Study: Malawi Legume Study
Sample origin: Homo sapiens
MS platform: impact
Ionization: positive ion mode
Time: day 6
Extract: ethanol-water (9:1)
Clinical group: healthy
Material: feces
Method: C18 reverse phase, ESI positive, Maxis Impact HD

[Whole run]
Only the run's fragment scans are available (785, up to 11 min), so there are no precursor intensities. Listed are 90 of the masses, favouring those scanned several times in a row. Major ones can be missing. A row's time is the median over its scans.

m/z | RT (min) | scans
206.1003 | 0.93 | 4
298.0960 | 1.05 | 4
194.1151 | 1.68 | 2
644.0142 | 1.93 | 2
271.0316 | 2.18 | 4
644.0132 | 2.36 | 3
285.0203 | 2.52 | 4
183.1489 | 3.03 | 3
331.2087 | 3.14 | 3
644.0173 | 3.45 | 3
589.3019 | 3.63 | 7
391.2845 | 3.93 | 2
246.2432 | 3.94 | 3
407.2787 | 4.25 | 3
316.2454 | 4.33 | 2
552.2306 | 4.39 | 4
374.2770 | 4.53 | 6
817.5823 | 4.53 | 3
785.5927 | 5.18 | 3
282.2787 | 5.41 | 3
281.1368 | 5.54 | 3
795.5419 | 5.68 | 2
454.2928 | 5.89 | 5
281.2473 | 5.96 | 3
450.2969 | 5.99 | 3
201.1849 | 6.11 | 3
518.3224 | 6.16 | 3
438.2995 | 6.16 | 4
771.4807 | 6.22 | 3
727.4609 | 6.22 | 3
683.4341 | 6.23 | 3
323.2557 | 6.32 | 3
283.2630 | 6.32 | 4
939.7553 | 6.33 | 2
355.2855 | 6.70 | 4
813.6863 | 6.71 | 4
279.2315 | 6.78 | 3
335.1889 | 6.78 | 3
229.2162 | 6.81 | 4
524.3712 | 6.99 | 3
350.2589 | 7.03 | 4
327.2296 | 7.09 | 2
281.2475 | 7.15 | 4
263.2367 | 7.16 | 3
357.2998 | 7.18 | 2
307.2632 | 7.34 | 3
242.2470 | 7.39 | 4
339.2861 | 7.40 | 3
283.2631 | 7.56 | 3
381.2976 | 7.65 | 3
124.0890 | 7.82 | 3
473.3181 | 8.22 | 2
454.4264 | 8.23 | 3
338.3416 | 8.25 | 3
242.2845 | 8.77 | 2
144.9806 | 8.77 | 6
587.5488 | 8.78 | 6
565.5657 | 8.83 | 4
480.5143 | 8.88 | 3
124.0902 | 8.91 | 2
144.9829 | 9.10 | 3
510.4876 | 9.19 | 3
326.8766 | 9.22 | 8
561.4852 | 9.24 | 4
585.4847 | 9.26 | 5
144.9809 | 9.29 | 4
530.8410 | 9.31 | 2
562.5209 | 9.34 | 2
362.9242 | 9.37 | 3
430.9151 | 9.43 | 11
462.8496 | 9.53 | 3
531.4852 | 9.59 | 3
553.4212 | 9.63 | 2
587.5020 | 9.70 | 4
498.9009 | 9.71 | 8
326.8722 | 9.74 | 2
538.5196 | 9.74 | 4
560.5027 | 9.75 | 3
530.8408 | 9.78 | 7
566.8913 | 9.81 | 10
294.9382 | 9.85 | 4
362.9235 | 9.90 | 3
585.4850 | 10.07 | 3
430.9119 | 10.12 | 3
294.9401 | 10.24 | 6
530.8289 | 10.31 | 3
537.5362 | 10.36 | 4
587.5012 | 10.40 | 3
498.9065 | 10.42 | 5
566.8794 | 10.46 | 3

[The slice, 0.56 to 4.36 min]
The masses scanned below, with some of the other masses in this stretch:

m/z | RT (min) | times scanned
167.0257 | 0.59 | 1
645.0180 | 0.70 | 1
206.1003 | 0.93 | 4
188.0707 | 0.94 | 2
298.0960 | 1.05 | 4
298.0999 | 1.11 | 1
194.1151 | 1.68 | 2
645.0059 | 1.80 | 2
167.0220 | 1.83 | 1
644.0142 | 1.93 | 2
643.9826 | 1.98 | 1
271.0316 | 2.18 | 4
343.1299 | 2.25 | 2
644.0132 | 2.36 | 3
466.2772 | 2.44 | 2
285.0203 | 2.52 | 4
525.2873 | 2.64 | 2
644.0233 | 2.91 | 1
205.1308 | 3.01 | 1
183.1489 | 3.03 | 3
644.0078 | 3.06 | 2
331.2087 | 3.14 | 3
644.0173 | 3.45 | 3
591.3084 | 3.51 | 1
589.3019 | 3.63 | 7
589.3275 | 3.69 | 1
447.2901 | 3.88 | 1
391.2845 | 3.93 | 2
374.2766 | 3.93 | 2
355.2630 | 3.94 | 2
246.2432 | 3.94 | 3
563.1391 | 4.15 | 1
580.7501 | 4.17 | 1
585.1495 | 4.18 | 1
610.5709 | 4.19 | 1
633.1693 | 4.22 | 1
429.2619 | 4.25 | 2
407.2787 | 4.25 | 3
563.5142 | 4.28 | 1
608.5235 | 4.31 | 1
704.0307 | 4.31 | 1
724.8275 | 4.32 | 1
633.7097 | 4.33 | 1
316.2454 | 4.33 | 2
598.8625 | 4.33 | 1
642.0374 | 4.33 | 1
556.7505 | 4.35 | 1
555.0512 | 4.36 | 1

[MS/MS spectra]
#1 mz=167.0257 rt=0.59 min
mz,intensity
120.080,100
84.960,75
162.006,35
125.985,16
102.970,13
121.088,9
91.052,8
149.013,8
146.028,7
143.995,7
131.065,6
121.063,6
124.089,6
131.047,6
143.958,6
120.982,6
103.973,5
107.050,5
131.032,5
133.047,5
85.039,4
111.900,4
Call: Low-mass fragments fit 107.050 C7H7O+.

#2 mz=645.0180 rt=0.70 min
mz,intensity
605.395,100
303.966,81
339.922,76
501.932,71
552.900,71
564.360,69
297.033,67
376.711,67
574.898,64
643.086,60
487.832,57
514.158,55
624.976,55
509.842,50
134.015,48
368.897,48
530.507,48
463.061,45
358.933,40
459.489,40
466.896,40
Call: Reads as inorganic or metal-containing ion.

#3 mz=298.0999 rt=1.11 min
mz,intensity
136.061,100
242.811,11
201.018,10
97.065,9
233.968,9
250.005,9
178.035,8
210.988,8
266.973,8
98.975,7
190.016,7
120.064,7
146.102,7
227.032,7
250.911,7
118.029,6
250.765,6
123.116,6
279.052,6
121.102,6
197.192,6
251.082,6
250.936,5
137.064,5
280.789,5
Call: Low-mass fragments fit 97.065 C6H9O+.

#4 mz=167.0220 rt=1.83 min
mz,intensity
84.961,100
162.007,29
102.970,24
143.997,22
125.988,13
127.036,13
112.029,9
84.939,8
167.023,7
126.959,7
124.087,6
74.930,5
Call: Reads as inorganic or metal-containing ion.

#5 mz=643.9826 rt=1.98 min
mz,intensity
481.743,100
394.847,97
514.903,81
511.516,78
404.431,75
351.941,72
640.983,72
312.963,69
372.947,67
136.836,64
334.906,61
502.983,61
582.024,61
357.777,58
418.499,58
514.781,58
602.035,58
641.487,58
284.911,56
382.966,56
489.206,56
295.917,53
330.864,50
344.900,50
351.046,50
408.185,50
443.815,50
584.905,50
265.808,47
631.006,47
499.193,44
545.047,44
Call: Reads as inorganic or metal-containing ion.

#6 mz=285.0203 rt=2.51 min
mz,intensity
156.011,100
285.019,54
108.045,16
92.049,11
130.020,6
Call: Level 3: related to the [M+H]+ ion of Sulfadiazine, Nc1ccc(S(=O)(=O)Nc2ncccn2)cc1, with +Cl -H (+33.9610 Da). Formula C10H9ClN4O2S, [M+H]+. Treat the relationship as a lead only.
Peaks: 92.049 C6H6N+ | 108.045 C6H6NO+ | 156.011 C6H6NO2S+ | 285.019 C10H10ClN4O2S+ precursor

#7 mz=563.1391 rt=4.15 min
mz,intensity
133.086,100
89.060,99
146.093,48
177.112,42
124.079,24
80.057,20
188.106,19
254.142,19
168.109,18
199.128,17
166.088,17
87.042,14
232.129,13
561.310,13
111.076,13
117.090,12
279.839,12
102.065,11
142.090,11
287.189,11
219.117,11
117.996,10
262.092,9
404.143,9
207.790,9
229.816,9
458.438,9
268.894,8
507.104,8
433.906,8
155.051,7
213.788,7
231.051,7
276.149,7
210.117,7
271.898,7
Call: Low-mass fragments fit 133.086 C6H13O3+, 102.065 C3H8N3O+, 89.060 C4H9O2+.

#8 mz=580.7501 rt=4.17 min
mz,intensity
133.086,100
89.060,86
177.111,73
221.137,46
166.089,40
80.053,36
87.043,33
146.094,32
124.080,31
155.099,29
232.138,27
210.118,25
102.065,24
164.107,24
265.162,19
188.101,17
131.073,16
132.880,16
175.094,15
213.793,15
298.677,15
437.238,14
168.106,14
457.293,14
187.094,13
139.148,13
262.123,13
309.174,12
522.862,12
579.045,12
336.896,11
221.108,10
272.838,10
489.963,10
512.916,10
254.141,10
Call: Low-mass fragments fit 139.148 C10H19+, 133.086 C6H13O3+, 89.060 C4H9O2+, 87.043 C4H7O2+.

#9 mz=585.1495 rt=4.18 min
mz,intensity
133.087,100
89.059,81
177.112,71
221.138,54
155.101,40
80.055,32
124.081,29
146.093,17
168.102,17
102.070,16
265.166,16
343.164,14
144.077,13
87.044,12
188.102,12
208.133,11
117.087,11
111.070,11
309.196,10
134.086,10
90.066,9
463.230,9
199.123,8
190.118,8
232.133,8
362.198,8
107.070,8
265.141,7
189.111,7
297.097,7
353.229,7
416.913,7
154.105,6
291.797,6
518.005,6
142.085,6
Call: Low-mass fragments fit 107.070 C4H11O3+, 89.059 C4H9O2+, 87.044 C4H7O2+.

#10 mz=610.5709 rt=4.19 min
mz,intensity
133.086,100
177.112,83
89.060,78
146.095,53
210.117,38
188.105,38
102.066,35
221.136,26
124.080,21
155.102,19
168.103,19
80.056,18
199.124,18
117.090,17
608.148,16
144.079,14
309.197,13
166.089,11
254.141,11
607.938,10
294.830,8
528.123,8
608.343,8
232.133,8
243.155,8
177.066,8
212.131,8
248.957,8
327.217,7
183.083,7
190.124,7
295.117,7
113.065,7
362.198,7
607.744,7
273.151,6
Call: Low-mass fragments fit 168.103 C9H14NO2+, 102.066 C3H8N3O+, 89.060 C4H9O2+.

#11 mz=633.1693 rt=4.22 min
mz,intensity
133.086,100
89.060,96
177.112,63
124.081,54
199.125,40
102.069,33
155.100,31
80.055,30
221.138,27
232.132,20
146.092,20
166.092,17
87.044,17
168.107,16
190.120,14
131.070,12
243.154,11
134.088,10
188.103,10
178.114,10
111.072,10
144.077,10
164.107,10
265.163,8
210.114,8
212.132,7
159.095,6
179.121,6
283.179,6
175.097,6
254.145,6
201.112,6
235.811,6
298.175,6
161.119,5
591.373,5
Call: Low-mass fragments fit 133.086 C6H13O3+, 89.060 C4H9O2+, 87.044 C4H7O2+.

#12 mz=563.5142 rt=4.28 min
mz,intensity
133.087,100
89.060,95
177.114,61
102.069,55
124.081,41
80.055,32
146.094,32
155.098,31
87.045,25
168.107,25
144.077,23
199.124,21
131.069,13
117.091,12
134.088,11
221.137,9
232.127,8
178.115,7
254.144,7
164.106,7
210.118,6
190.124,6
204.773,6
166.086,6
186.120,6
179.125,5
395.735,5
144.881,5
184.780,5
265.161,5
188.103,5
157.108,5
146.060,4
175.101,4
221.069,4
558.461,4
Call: Low-mass fragments fit 117.091 C6H13O2+, 89.060 C4H9O2+, 87.045 C4H7O2+.

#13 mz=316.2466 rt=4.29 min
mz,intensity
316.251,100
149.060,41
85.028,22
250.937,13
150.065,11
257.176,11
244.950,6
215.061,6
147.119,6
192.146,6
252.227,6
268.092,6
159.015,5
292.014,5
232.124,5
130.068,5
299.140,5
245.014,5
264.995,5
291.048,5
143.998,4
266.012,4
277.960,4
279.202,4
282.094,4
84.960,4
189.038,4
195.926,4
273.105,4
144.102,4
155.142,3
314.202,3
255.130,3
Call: CAR 10:0, C17H33NO4, [M+H]+; acylcarnitine by its class-specific fragments. Branching and the place of the chain on the backbone are not determined.
Peaks: 85.028 C4H5O2+ | 144.102 C7H14NO2+ | 149.060 C9H9O2+ | 257.176 C14H25O4+ (loss of C3H9N) | 316.251 C17H34NO4+ precursor

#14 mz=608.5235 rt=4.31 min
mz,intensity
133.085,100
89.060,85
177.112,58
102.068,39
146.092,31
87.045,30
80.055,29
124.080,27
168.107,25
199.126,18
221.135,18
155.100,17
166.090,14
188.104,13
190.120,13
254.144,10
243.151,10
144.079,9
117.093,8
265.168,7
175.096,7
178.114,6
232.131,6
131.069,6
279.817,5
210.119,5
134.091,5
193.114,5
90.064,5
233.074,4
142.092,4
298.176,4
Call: Ion formula probably C37H70NO5+. This spectrum alone may not be enough to confirm it.

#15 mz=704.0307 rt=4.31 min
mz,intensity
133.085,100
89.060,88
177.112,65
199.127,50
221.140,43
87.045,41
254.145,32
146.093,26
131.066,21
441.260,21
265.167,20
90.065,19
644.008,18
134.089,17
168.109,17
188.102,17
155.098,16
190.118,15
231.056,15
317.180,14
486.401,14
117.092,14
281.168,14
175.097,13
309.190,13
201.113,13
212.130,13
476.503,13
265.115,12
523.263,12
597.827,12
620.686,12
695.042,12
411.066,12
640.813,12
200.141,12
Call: Formula only (level 4): C18H20BrF2N9O14, [M+H]+.
Peaks: 87.045 C4H7O2+ | 89.060 C4H9O2+ | 117.092 C6H13O2+ | 131.066 C7H9F2+ | 133.085 C6H13O3+ | 146.093 C5H12N3O2+ | 155.098 C8H12FN2+ | 175.097 C8H15O4+ | 177.112 C8H17O4+ | 190.118 C7H16N3O3+ | 265.167 C13H21N4O2+ | 644.008 C16H18BrFN8O14+•

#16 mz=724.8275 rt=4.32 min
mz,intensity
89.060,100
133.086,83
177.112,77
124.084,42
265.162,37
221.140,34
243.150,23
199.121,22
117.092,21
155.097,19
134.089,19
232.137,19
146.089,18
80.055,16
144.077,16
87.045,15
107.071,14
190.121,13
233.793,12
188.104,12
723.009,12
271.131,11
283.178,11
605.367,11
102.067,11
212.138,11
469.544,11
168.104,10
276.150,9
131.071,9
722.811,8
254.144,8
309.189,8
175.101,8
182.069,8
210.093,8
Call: Low-mass fragments fit 131.071 C6H11O3+, 117.092 C6H13O2+, 107.071 C4H11O3+, 89.060 C4H9O2+.

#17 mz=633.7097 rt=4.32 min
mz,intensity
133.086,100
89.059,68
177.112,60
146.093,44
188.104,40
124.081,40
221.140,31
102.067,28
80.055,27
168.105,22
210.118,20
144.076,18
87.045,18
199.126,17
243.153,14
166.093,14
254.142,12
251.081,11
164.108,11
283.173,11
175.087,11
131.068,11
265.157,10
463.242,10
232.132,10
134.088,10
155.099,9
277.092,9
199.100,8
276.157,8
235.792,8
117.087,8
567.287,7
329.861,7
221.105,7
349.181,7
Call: Low-mass fragments fit 89.059 C4H9O2+, 87.045 C4H7O2+.

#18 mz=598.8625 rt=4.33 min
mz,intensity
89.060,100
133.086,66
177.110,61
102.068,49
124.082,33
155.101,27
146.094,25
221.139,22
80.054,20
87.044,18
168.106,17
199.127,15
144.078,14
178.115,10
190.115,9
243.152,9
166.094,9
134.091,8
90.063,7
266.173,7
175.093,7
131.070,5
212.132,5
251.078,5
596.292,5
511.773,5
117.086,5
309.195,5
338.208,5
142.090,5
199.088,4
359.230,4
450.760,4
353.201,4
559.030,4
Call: Low-mass fragments fit 89.060 C4H9O2+, 87.044 C4H7O2+.

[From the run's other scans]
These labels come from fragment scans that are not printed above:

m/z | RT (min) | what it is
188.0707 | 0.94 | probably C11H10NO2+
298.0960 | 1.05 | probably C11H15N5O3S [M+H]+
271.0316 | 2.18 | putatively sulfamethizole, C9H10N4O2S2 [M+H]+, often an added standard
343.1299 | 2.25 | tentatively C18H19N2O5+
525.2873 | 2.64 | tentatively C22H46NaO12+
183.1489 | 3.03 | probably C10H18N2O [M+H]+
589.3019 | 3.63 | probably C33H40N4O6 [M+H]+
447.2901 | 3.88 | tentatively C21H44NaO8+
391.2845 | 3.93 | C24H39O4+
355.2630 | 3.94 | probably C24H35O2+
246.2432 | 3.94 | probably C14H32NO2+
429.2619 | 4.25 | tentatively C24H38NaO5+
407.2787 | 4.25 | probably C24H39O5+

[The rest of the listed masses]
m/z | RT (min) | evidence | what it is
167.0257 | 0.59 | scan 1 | no label
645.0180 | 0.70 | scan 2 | probably an inorganic or metal-containing ion
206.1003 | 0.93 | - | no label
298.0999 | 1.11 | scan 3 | no label
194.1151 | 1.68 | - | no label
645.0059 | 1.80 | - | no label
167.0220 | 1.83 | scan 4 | probably an inorganic or metal-containing ion
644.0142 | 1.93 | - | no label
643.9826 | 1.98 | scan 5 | probably an inorganic or metal-containing ion
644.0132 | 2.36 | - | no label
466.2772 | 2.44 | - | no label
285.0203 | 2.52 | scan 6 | probably C10H9ClN4O2S [M+H]+
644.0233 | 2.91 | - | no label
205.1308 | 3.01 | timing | probably [M+Na]+ of the molecule that gives 183.1489 (C10H18N2O)
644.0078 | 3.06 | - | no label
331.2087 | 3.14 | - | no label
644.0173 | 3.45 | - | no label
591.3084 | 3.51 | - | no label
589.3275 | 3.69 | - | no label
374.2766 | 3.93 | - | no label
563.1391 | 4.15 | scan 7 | no label
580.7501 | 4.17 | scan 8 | no label
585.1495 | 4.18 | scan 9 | no label
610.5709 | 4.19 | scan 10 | no label
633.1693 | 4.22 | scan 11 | no label
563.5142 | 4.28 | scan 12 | no label
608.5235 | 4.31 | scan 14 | tentatively C37H70NO5+
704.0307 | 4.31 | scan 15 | probably C18H20BrF2N9O14 [M+H]+
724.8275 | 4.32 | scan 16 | no label
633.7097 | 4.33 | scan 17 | no label
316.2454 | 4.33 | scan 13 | CAR 10:0, C17H33NO4 [M+H]+
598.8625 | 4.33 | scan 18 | no label
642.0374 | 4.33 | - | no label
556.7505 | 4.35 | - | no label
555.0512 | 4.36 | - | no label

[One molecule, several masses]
- At 3.03 min, 2 masses probably come from one molecule, C10H18N2O: 183.1489 [M+H]+ and 205.1308 [M+Na]+.